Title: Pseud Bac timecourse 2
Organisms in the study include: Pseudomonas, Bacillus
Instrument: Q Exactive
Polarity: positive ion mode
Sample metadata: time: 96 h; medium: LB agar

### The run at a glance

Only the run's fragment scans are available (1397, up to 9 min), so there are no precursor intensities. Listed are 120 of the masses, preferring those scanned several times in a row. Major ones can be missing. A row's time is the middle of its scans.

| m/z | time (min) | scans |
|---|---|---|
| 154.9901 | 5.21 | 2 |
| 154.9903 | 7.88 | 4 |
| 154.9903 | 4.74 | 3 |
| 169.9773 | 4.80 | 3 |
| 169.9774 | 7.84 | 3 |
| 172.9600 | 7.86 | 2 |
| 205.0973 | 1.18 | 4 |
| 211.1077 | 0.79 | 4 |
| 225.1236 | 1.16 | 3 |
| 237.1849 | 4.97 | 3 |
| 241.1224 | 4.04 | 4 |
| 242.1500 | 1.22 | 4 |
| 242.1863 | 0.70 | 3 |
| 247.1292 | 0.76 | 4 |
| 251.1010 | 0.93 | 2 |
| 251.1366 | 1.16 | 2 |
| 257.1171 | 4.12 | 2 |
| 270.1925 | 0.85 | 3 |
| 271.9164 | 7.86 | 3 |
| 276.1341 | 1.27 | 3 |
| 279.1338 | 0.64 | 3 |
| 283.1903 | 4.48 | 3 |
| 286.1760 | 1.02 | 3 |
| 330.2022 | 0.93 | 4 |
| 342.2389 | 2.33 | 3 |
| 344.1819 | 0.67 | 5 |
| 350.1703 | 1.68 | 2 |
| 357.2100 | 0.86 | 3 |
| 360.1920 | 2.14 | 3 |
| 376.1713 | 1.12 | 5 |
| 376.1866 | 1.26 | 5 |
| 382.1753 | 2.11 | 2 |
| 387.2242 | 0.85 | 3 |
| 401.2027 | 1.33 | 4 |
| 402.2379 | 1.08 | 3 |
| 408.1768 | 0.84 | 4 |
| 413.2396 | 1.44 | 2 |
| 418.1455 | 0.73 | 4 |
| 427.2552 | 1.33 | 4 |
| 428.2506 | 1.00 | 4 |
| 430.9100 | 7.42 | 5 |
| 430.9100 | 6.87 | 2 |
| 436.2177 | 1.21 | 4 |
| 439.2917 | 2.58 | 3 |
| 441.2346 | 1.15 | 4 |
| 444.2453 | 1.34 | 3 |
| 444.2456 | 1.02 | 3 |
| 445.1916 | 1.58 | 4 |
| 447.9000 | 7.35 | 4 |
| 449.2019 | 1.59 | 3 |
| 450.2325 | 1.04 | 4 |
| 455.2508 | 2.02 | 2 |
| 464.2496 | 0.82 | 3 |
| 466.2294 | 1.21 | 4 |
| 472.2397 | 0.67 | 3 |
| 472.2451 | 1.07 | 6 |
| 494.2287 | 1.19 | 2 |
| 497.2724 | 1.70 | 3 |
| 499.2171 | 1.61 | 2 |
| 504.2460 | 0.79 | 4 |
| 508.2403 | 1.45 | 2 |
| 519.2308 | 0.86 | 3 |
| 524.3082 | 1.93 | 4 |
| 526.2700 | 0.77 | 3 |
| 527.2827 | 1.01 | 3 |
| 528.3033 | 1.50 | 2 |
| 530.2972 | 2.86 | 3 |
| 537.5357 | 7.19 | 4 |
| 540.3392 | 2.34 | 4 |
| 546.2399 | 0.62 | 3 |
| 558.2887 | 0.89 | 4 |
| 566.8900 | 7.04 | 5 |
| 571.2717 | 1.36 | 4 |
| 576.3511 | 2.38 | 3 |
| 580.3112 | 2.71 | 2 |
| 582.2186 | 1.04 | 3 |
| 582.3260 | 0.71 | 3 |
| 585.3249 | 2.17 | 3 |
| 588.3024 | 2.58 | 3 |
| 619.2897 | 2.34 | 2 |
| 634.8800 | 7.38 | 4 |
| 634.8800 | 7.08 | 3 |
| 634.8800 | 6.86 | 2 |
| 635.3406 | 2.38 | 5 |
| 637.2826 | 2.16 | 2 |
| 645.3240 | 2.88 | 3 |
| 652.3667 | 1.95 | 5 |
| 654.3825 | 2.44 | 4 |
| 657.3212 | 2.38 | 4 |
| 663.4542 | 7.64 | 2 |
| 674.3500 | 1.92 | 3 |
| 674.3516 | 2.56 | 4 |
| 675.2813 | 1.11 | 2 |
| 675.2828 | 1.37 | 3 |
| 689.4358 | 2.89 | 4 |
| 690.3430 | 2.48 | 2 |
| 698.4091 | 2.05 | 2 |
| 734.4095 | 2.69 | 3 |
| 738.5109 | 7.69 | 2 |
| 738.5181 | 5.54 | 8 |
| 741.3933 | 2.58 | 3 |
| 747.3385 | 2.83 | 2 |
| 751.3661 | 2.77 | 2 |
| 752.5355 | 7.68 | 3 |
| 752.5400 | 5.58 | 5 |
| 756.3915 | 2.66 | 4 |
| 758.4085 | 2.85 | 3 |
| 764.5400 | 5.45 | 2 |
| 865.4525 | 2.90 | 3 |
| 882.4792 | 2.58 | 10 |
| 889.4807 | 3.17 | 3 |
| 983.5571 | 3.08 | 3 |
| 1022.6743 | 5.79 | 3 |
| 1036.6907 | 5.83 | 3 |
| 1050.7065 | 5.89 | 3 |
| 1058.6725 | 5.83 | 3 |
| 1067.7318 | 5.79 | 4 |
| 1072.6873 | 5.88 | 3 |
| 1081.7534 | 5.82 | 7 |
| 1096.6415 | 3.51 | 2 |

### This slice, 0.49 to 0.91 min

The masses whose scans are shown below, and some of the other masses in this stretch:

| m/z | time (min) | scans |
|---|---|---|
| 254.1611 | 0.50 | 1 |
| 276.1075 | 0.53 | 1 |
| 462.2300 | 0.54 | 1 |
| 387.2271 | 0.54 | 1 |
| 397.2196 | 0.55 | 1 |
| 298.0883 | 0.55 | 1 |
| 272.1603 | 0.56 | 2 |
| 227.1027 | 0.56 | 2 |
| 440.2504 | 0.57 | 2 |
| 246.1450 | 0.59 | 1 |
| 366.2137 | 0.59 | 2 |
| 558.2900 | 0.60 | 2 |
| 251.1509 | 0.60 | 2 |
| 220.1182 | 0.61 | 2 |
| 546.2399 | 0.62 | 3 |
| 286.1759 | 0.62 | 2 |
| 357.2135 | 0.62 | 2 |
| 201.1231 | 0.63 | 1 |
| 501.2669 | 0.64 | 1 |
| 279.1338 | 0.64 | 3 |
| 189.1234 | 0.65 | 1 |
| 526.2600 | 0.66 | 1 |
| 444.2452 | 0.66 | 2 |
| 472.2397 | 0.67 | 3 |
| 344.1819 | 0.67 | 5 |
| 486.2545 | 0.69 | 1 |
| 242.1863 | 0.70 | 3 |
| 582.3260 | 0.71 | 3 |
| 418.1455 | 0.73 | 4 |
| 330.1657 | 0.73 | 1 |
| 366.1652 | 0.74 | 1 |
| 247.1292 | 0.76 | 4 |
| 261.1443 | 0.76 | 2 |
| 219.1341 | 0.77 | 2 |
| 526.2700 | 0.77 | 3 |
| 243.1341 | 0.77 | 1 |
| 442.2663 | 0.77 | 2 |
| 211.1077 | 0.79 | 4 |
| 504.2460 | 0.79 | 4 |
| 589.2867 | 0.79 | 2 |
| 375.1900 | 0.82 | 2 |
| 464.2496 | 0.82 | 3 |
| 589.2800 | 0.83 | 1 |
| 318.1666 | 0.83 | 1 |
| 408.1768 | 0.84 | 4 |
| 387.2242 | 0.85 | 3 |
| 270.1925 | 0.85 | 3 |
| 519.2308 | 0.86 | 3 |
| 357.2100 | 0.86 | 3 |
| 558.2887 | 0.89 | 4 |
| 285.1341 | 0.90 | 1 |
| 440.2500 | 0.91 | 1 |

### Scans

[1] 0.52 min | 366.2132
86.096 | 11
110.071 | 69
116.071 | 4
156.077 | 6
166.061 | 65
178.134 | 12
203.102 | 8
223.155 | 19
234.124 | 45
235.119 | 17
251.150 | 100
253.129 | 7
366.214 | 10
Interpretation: Tentatively CC(C)CC(N)C(=O)NC(Cc1cnc[nH]1)C(=O)N1CCCC1C(=O)O or a related isomer (C17H27N5O4, [M+H]+).
Possible structures for C17H27N5O4 [M+H]+ (probability): CC(C)CC(N)C(=O)NC(Cc1cnc[nH]1)C(=O)N1CCCC1C(=O)O 0.39 | CCC(C)C(N)C(=O)NC(Cc1cnc[nH]1)C(=O)N1CCCC1C(=O)O 0.17 | something else 0.44
Peak assignments: 366.214 precursor | 253.129 C11H17N4O3+ (loss of C6H11NO) | 251.150 C12H19N4O2+ (loss of C5H9NO2) | 235.119 C11H15N4O2+ (loss of C6H13NO2) | 234.124 C12H16N3O2+ (loss of C5H12N2O2) | 223.155 C11H19N4O+ (loss of C6H9NO3) | 203.102 C8H15N2O4+ (loss of C9H13N3) | 178.134 C10H16N3+ (loss of C7H12N2O4) | 166.061 C7H8N3O2+ | 156.077 C6H10N3O2+ | 116.071 C5H10NO2+ | 110.071 C5H8N3+ | 86.096 C5H12N+

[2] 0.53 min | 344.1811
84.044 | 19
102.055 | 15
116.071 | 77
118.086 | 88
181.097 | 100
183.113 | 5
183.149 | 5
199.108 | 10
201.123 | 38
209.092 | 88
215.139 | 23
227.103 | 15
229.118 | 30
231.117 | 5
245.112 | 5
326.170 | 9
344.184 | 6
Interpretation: Likely Glu-Val-Pro, CC(C)C(NC(=O)C(N)CCC(=O)O)C(=O)N1CCCC1C(=O)O or a close isomer (C15H25N3O6, [M+H]+).
Peak assignments: 344.184 precursor | 326.170 C15H24N3O5+ (loss of H2O) | 229.118 C10H17N2O4+ (loss of C5H9NO2) | 227.103 C10H15N2O4+ (loss of C5H11NO2) | 215.139 C10H19N2O3+ (loss of C5H7NO3) | 209.092 C10H13N2O3+ (loss of C5H13NO3) | 201.123 C9H17N2O3+ (loss of C6H9NO3) | 199.108 C9H15N2O3+ (loss of C6H11NO3) | 183.149 C10H19N2O+ (loss of C5H7NO5) | 183.113 C9H15N2O2+ (loss of C6H11NO4) | 181.097 C9H13N2O2+ (loss of C6H13NO4) | 118.086 C5H12NO2+ | 116.071 C5H10NO2+ | 102.055 C4H8NO2+ | 84.044 C4H6NO+

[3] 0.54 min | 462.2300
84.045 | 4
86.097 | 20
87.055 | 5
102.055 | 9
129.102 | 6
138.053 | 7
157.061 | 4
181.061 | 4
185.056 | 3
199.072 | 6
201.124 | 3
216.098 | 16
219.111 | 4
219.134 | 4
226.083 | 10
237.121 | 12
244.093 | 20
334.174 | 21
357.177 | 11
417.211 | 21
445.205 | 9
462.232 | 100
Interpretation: Ion C20H33N5NaO6+, likely [M+Na]+ of C20H33N5O6; structure open. Another ion of the same compound would help confirm this.
Peak assignments: 462.232 precursor | 445.205 C20H30N4NaO6+ (loss of NH3) | 417.211 C19H30N4NaO5+ (loss of CH3NO) | 357.177 C15H25N4O6+ (loss of C5H8NNa) | 244.093 C9H14N3O5+ | 237.121 C10H18N2NaO3+ | 226.083 C9H12N3O4+ | 219.134 C9H19N2O4+ | 219.111 C10H16N2NaO2+ | 216.098 C8H14N3O4+ | 201.124 C9H17N2O3+ | 199.072 C8H11N2O4+ | 185.056 C7H9N2O4+ | 181.061 C8H9N2O3+ | 157.061 C6H9N2O3+ | 138.053 C5H9NNaO2+ | 129.102 C6H13N2O+ | 102.055 C4H8NO2+ | 87.055 C3H7N2O+ | 86.097 C5H12N+ | 84.045 C4H6NO+

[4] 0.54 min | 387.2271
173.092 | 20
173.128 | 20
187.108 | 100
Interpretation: Tentative composition C22H31N2O4+.
Peak assignments: 187.108 C8H15N2O3+ | 173.128 C8H17N2O2+ | 173.092 C7H13N2O3+

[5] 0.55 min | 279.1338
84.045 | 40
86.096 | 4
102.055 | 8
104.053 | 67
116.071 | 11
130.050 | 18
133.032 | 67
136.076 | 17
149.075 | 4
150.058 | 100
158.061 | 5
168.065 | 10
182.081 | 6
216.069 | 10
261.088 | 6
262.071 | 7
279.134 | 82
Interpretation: The ion is C14H19N2O4+. This scan alone may not settle the call. Much of the strong signal is not assigned to this ion.

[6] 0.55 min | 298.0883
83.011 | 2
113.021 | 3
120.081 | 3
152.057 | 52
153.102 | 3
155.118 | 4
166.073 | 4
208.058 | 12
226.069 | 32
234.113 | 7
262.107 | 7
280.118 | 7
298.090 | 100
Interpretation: The ion is C11H17NNaO7+. This scan alone may not settle the call.

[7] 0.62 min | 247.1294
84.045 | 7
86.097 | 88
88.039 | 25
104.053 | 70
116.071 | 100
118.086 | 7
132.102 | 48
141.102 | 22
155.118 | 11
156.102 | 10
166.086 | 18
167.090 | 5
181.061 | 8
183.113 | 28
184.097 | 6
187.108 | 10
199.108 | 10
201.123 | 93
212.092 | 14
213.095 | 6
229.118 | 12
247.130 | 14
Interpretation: Ion C10H19N2O5+, likely [M+H]+ of C10H18N2O5; structure open.
Possible structures for C10H18N2O5 [M+H]+ (probability): Asp-Ile, CCC(C)C(NC(=O)C(N)CC(=O)O)C(=O)O 0.09 | aspartylleucine, CC(C)CC(NC(=O)C(N)CC(=O)O)C(=O)O 0.06 | something else 0.85
Peak assignments: 247.130 precursor | 229.118 C10H17N2O4+ (loss of H2O) | 212.092 C10H14NO4+ (loss of H2O + NH3) | 201.123 C9H17N2O3+ (loss of CH2O2) | 199.108 C9H15N2O3+ (loss of CH4O2) | 187.108 C8H15N2O3+ (loss of C2H4O2) | 184.097 C9H14NO3+ (loss of CH5NO2) | 183.113 C9H15N2O2+ (loss of CH2O2 + H2O) | 181.061 C8H9N2O3+ | 166.086 C9H12NO2+ | 156.102 C8H14NO2+ (loss of C2H5NO3) | 155.118 C8H15N2O+ (loss of C2H4O4) | 141.102 C7H13N2O+ (loss of C3H6O4) | 132.102 C6H14NO2+ (loss of C4H5NO3) | 118.086 C5H12NO2+ (loss of C5H7NO3) | 116.071 C5H10NO2+ (loss of C5H9NO3) | 88.039 C3H6NO2+ (loss of C7H13NO3) | 86.097 C5H12N+ (loss of C5H7NO5) | 84.045 C4H6NO+ (loss of C6H13NO4)

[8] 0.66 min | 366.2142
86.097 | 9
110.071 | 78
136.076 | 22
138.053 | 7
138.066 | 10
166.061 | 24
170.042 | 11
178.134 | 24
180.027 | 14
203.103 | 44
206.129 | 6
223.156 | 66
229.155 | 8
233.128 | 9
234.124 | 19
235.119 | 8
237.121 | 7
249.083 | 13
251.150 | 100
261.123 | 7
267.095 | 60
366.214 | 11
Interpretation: Tentatively CC(C)CC(N)C(=O)NC(Cc1cnc[nH]1)C(=O)N1CCCC1C(=O)O or a related isomer (C17H27N5O4, [M+H]+).
Possible structures for C17H27N5O4 [M+H]+ (probability): CC(C)CC(N)C(=O)NC(Cc1cnc[nH]1)C(=O)N1CCCC1C(=O)O 0.39 | CCC(C)C(N)C(=O)NC(Cc1cnc[nH]1)C(=O)N1CCCC1C(=O)O 0.17 | something else 0.44
Peak assignments: 366.214 precursor | 261.123 C14H17N2O3+ (loss of C3H11N3O) | 251.150 C12H19N4O2+ (loss of C5H9NO2) | 235.119 C11H15N4O2+ (loss of C6H13NO2) | 234.124 C12H16N3O2+ (loss of C5H12N2O2) | 233.128 C13H17N2O2+ (loss of C4H11N3O2) | 229.155 C11H21N2O3+ (loss of C6H7N3O) | 223.156 C11H19N4O+ (loss of C6H9NO3) | 206.129 C11H16N3O+ (loss of C6H12N2O3) | 203.103 C8H15N2O4+ (loss of C9H13N3) | 178.134 C10H16N3+ (loss of C7H12N2O4) | 166.061 C7H8N3O2+ | 138.066 C6H8N3O+ | 136.076 C8H10NO+ | 110.071 C5H8N3+ | 86.097 C5H12N+

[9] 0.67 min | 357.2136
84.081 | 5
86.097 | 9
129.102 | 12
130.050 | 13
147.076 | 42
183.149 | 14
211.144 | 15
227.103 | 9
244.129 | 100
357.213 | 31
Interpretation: Tentatively Ile-Pro-Gln, CCC(C)C(N)C(=O)N1CCCC1C(=O)NC(CCC(N)=O)C(=O)O or a related isomer (C16H28N4O5, [M+H]+).
Possible structures for C16H28N4O5 [M+H]+ (probability): Ile-Pro-Gln, CCC(C)C(N)C(=O)N1CCCC1C(=O)NC(CCC(N)=O)C(=O)O 0.12 | Leu-Pro-Gln, CC(C)CC(N)C(=O)N1CCCC1C(=O)NC(CCC(N)=O)C(=O)O 0.12 | something else 0.76
Peak assignments: 357.213 precursor | 244.129 C10H18N3O4+ (loss of C6H11NO) | 227.103 C10H15N2O4+ (loss of C6H14N2O) | 211.144 C11H19N2O2+ (loss of C5H10N2O3) | 183.149 C10H19N2O+ (loss of C6H10N2O4) | 147.076 C5H11N2O3+ | 130.050 C5H8NO3+ | 129.102 C6H13N2O+ | 86.097 C5H12N+ | 84.081 C5H10N+

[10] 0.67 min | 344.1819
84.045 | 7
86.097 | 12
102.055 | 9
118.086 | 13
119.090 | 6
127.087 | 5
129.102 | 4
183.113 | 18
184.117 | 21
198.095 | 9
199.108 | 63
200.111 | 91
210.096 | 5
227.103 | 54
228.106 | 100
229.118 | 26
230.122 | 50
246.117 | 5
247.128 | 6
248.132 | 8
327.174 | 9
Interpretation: The ion is C15H26N3O6+. This scan alone may not settle the call.

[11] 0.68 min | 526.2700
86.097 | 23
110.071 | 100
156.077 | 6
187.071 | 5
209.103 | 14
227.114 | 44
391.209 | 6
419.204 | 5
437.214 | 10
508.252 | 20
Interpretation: Small ions: 156.077 C6H10N3O2+, 110.071 C5H8N3+, 86.097 C5H12N+. Possible markers: 110.071 (histidine immonium), 86.097 (leucine or isoleucine immonium). No formula scored well. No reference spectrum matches.

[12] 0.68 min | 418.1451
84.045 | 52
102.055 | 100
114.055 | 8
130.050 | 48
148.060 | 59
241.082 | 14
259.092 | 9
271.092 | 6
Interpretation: Ion C16H24N3O10+, likely [M+H]+ of C16H23N3O10; structure open.
Peak assignments: 271.092 C11H15N2O6+ (loss of C5H9NO4) | 259.092 C10H15N2O6+ (loss of C6H9NO4) | 241.082 C10H13N2O5+ (loss of C6H11NO5) | 148.060 C5H10NO4+ | 130.050 C5H8NO3+ | 114.055 C5H8NO2+ | 102.055 C4H8NO2+ | 84.045 C4H6NO+

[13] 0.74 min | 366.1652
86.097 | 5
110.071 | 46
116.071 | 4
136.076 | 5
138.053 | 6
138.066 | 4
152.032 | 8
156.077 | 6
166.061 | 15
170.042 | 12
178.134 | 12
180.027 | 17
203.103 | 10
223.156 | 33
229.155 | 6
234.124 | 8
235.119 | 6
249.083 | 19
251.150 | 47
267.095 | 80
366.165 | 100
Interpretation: This mass peaks at the same time as that of scan 2, and together they fit one molecule, C15H25N3O6, as [M+H]+ there and [M+Na]+ here. So this ion is probably C15H25N3NaO6+.
Possible structures for C15H25N3O6 [M+Na]+ (probability): Pro-Glu-Val, CC(C)C(NC(=O)C(CCC(=O)O)NC(=O)C1CCCN1)C(=O)O 0.49 | something else 0.51
Peak assignments: 366.165 precursor | 267.095 C10H16N2NaO5+ (loss of C5H9NO) | 234.124 C12H16N3O2+ | 203.103 C8H15N2O4+ (loss of C7H10NNaO2) | 180.027 C6H7NNaO4+ (loss of C9H18N2O2) | 178.134 C10H16N3+ (loss of C5H9NaO6) | 170.042 C5H9NNaO4+ (loss of C10H16N2O2) | 166.061 C7H8N3O2+ | 156.077 C6H10N3O2+ | 152.032 C5H7NNaO3+ | 138.066 C6H8N3O+ | 138.053 C5H9NNaO2+ | 136.076 C8H10NO+ | 116.071 C5H10NO2+ | 110.071 C5H8N3+ | 86.097 C5H12N+

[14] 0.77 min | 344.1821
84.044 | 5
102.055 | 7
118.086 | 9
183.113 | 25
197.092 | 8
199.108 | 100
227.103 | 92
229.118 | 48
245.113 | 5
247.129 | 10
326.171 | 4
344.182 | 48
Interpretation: Tentatively Pro-Glu-Val, CC(C)C(NC(=O)C(CCC(=O)O)NC(=O)C1CCCN1)C(=O)O or a related isomer (C15H25N3O6, [M+H]+).
Peak assignments: 344.182 precursor | 326.171 C15H24N3O5+ (loss of H2O) | 247.129 C10H19N2O5+ (loss of C5H7NO) | 245.113 C10H17N2O5+ (loss of C5H9NO) | 229.118 C10H17N2O4+ (loss of C5H9NO2) | 227.103 C10H15N2O4+ (loss of C5H11NO2) | 199.108 C9H15N2O3+ (loss of C6H11NO3) | 197.092 C9H13N2O3+ (loss of C6H13NO3) | 183.113 C9H15N2O2+ (loss of C6H11NO4) | 118.086 C5H12NO2+ | 102.055 C4H8NO2+ | 84.044 C4H6NO+

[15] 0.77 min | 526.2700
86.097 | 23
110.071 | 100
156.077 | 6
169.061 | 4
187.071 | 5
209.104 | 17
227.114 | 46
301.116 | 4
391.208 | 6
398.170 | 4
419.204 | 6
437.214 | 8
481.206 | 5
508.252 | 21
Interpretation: Small ions: 156.077 C6H10N3O2+, 110.071 C5H8N3+, 86.097 C5H12N+. Possible markers: 110.071 (histidine immonium), 86.097 (leucine or isoleucine immonium). No formula scored well. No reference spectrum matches.

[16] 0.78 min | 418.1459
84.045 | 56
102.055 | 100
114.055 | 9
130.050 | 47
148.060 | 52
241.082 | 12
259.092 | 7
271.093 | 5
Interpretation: Ion C16H24N3O10+, likely [M+H]+ of C16H23N3O10; structure open.
Peak assignments: 271.093 C11H15N2O6+ (loss of C5H9NO4) | 259.092 C10H15N2O6+ (loss of C6H9NO4) | 241.082 C10H13N2O5+ (loss of C6H11NO5) | 148.060 C5H10NO4+ | 130.050 C5H8NO3+ | 114.055 C5H8NO2+ | 102.055 C4H8NO2+ | 84.045 C4H6NO+

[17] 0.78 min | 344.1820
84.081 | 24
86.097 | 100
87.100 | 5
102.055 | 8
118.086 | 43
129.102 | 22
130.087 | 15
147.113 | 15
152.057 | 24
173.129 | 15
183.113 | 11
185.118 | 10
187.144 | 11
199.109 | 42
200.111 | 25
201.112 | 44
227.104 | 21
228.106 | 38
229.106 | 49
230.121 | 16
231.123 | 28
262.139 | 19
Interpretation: Ion C15H26N3O6+, likely [M+H]+ of C15H25N3O6; structure open.
Peak assignments: 262.139 C10H20N3O5+ (loss of C5H6O) | 231.123 C11H19O5+ (loss of C4H7N3O) | 227.104 C10H15N2O4+ (loss of C5H11NO2) | 201.112 C10H17O4+ (loss of C5H9N3O2) | 199.109 C9H15N2O3+ (loss of C6H11NO3) | 187.144 C9H19N2O2+ (loss of C6H7NO4) | 185.118 C10H17O3+ (loss of C5H9N3O3) | 183.113 C9H15N2O2+ (loss of C6H11NO4) | 173.129 C8H17N2O2+ (loss of C7H9NO4) | 152.057 C7H8N2O2+• | 147.113 C6H15N2O2+ (loss of C9H11NO4) | 130.087 C6H12NO2+ | 129.102 C6H13N2O+ | 118.086 C5H12NO2+ | 102.055 C4H8NO2+ | 86.097 C5H12N+ | 84.081 C5H10N+

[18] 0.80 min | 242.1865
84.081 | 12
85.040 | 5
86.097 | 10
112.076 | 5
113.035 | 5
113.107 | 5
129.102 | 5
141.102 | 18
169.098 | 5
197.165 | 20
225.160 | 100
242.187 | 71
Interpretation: Ion C12H24N3O2+, likely [M+H]+ of C12H23N3O2; structure open.
Possible structures for C12H23N3O2 [M+H]+ (probability): 3-(4-aminobutyl)-6-(2-methylpropyl)piperazine-2,5-dione, CC(C)CC1NC(=O)C(CCCCN)NC1=O 0.40 | 3-(4-aminobutyl)-6-[(2S)-butan-2-yl]piperazine-2,5-dione, CCC(C)C1NC(=O)C(CCCCN)NC1=O (in silico) 0.10 | something else 0.50
Peak assignments: 242.187 precursor | 225.160 C12H21N2O2+ (loss of NH3) | 197.165 C11H21N2O+ (loss of CH3NO) | 169.098 C8H13N2O2+ (loss of C4H11N) | 141.102 C7H13N2O+ (loss of C5H11NO) | 129.102 C6H13N2O+ (loss of C6H11NO) | 113.107 C6H13N2+ (loss of C6H11NO2) | 113.035 C4H5N2O2+ (loss of C8H19N) | 112.076 C6H10NO+ (loss of C6H14N2O) | 86.097 C5H12N+ (loss of C7H12N2O2) | 85.040 C3H5N2O+ (loss of C9H19NO) | 84.081 C5H10N+ (loss of C7H14N2O2)

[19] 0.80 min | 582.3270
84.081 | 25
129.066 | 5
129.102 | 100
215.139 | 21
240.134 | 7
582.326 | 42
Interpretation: Ion C26H44N7O8+, likely [M+H]+ of C26H43N7O8; structure open. Likely class: Polypeptides.
Possible structures for C26H43N7O8 [M+H]+ (probability): CC(C)C(NC(=O)C1CCCN1C(=O)C(CCCCN)NC(=O)C(CCC(N)=O)NC(=O)C1CCC(=O)N1)C(=O)O (in silico) 0.21 | something else 0.79
Peak assignments: 582.326 precursor | 240.134 C11H18N3O3+ | 215.139 C10H19N2O3+ | 129.102 C6H13N2O+ | 129.066 C5H9N2O2+ | 84.081 C5H10N+

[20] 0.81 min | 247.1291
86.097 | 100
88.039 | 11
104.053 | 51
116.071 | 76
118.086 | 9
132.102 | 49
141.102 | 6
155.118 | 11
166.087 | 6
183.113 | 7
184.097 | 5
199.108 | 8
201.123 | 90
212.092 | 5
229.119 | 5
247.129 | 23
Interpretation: Ion C10H19N2O5+, likely [M+H]+ of C10H18N2O5; structure open.
Possible structures for C10H18N2O5 [M+H]+ (probability): beta-Aspartylleucine, CC(C)CC(NC(=O)CC(N)C(=O)O)C(=O)O 0.43 | Asp-Ile, CCC(C)C(NC(=O)C(N)CC(=O)O)C(=O)O 0.03 | something else 0.54
Peak assignments: 247.129 precursor | 229.119 C10H17N2O4+ (loss of H2O) | 212.092 C10H14NO4+ (loss of H2O + NH3) | 201.123 C9H17N2O3+ (loss of CH2O2) | 199.108 C9H15N2O3+ (loss of CH4O2) | 184.097 C9H14NO3+ (loss of CH5NO2) | 183.113 C9H15N2O2+ (loss of CH2O2 + H2O) | 166.087 C9H12NO2+ | 155.118 C8H15N2O+ (loss of C2H4O4) | 141.102 C7H13N2O+ (loss of C3H6O4) | 132.102 C6H14NO2+ (loss of C4H5NO3) | 118.086 C5H12NO2+ (loss of C5H7NO3) | 116.071 C5H10NO2+ (loss of C5H9NO3) | 88.039 C3H6NO2+ (loss of C7H13NO3) | 86.097 C5H12N+ (loss of C5H7NO5)

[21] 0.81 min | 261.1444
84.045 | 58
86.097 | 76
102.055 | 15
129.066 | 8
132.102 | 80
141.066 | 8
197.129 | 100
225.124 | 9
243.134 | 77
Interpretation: Ion C11H21N2O5+, likely [M+H]+ of C11H20N2O5; structure open. Likely class: Carboxylic acids and derivatives.
Possible structures for C11H20N2O5 [M+H]+ (probability): Glu-Leu, CC(C)CC(NC(=O)C(N)CCC(=O)O)C(=O)O 0.50 | glutamylisoleucine, CCC(C)C(NC(=O)C(N)CCC(=O)O)C(=O)O 0.04 | something else 0.46
Peak assignments: 243.134 C11H19N2O4+ (loss of H2O) | 225.124 C11H17N2O3+ (loss of 2 H2O) | 197.129 C10H17N2O2+ (loss of CH2O2 + H2O) | 141.066 C6H9N2O2+ (loss of C5H12O3) | 132.102 C6H14NO2+ (loss of C5H7NO3) | 129.066 C5H9N2O2+ (loss of C6H12O3) | 102.055 C4H8NO2+ (loss of C7H13NO3) | 86.097 C5H12N+ (loss of C6H9NO5) | 84.045 C4H6NO+ (loss of C7H15NO4)

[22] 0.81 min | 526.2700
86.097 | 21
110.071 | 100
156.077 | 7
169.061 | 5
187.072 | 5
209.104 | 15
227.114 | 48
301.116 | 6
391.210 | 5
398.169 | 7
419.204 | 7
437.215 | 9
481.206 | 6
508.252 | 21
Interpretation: Small ions: 169.061 C7H9N2O3+, 156.077 C6H10N3O2+, 110.071 C5H8N3+, 86.097 C5H12N+. Possible markers: 110.071 (histidine immonium), 86.097 (leucine or isoleucine immonium). No formula scored well. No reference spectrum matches.

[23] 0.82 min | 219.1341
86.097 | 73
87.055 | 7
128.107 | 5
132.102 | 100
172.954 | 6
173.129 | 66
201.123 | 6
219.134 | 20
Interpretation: Neutral formula C9H18N2O4 ([M+H]+); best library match Serylleucine, SMILES CC(C)CC(NC(=O)C(N)CO)C(=O)O. Regioisomers cannot be ruled out by MS2.
Peak assignments: 219.134 precursor | 201.123 C9H17N2O3+ (loss of H2O) | 173.129 C8H17N2O2+ (loss of CH2O2) | 132.102 C6H14NO2+ (loss of C3H5NO2) | 87.055 C3H7N2O+ (loss of C6H12O3) | 86.097 C5H12N+ (loss of C4H7NO4)

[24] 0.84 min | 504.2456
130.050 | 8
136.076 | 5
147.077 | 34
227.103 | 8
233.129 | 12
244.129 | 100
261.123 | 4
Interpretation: The ion is C24H34N5O7+. Likely class: Polypeptides.
Peak assignments: 261.123 C14H17N2O3+ | 244.129 C10H18N3O4+ | 233.129 C13H17N2O2+ | 227.103 C10H15N2O4+ | 147.077 C5H11N2O3+ | 136.076 C8H10NO+ | 130.050 C5H8NO3+

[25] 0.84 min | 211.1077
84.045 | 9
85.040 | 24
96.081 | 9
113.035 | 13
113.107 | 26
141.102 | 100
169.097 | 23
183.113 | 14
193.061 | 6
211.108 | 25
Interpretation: The ion is C10H15N2O3+. Likely class: Carboxylic acids and derivatives.
Peak assignments: 211.108 precursor | 183.113 C9H15N2O2+ (loss of CO) | 169.097 C8H13N2O2+ (loss of C2H2O) | 141.102 C7H13N2O+ (loss of C3H2O2) | 113.107 C6H13N2+ (loss of C4H2O3) | 113.035 C4H5N2O2+ (loss of C6H10O) | 96.081 C6H10N+ (loss of C4H5NO3) | 85.040 C3H5N2O+ (loss of C7H10O2) | 84.045 C4H6NO+ (loss of C6H9NO2)

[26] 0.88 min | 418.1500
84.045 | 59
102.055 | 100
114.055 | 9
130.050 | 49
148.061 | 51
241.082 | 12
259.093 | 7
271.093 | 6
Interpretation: Small ions: 148.061 C5H10NO4+, 130.050 C5H8NO3+, 114.055 C5H8NO2+, 102.055 C4H8NO2+, 84.045 C4H6NO+. Possible markers: 84.045 (glutamate or glutamine fragment). No formula scored well. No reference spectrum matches.

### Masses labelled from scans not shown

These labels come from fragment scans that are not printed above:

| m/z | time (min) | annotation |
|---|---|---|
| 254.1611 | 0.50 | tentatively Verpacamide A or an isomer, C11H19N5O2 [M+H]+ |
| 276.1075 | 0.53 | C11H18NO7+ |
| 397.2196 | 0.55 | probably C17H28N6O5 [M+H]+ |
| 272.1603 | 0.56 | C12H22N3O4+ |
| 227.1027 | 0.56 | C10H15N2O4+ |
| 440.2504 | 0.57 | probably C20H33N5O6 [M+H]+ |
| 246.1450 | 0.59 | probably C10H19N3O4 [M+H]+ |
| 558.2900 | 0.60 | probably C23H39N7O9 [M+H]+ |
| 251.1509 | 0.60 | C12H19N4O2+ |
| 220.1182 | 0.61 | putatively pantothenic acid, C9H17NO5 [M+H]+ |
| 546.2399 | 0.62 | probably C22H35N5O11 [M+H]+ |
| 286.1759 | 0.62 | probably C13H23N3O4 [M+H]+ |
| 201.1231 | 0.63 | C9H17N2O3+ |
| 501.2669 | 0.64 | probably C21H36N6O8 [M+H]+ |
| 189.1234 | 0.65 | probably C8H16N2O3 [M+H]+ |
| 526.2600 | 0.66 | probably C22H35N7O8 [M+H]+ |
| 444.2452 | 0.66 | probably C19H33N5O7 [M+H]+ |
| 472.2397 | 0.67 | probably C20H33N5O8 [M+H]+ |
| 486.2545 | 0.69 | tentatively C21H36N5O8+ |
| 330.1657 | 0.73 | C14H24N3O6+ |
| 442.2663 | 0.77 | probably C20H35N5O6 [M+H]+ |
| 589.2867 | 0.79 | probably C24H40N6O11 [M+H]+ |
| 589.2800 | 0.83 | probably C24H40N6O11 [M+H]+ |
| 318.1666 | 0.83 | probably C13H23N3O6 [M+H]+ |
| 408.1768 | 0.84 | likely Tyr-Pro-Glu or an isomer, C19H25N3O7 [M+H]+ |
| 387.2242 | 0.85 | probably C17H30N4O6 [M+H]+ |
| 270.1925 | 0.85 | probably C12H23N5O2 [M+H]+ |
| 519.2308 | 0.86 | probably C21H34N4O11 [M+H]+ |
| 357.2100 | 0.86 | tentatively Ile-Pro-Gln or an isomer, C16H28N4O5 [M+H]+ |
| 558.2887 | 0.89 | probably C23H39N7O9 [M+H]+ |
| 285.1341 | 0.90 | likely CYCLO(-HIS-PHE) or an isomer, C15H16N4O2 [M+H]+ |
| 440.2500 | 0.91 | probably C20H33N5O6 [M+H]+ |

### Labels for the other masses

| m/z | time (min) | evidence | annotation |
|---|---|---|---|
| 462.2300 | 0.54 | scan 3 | probably C20H33N5O6 [M+Na]+ |
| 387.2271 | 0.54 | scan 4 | tentatively C22H31N2O4+ |
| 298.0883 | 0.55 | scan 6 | probably C11H17NNaO7+ |
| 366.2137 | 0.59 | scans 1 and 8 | tentatively CC(C)CC(N)C(=O)NC(Cc1cnc[nH]1)C(=O)N1CCCC1C(=O)O or an isomer, C17H27N5O4 [M+H]+ |
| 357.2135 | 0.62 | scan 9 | tentatively Ile-Pro-Gln or an isomer, C16H28N4O5 [M+H]+ |
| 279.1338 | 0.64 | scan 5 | probably C14H19N2O4+ (the spectrum may be mixed) |
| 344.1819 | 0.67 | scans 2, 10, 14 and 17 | likely Glu-Val-Pro or an isomer, C15H25N3O6 [M+H]+ |
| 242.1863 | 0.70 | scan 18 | probably C12H23N3O2 [M+H]+ |
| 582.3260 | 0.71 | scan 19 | probably C26H43N7O8 [M+H]+ |
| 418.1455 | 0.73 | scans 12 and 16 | probably C16H23N3O10 [M+H]+ |
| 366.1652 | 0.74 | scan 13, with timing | probably [M+Na]+ of the molecule that gives 344.1819 (likely Glu-Val-Pro or an isomer) |
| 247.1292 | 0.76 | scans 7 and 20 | probably C10H18N2O5 [M+H]+ |
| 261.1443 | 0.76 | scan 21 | probably C11H20N2O5 [M+H]+ |
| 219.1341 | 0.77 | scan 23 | putatively Serylleucine or an isomer, C9H18N2O4 [M+H]+ |
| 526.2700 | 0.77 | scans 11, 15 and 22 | unlabelled |
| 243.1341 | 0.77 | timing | probably [M+H-H2O]+ of the molecule that gives 261.1443 (C11H20N2O5) |
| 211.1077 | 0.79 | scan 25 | C10H15N2O3+ |
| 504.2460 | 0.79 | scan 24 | C24H34N5O7+ |
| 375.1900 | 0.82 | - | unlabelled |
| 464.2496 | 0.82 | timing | probably [M+Na]+ of the molecule that gives 442.2663 (C20H35N5O6) |

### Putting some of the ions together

- At 0.67 min, 2 masses probably come from one molecule, likely Glu-Val-Pro or an isomer (C15H25N3O6): 344.1819 [M+H]+ and 366.1652 [M+Na]+.
- At 0.76 min, 2 masses probably come from one molecule, C11H20N2O5: 261.1443 [M+H]+ and 243.1341 [M+H-H2O]+.
- At 0.77 min, 2 masses probably come from one molecule, C20H35N5O6: 442.2663 [M+H]+ and 464.2496 [M+Na]+.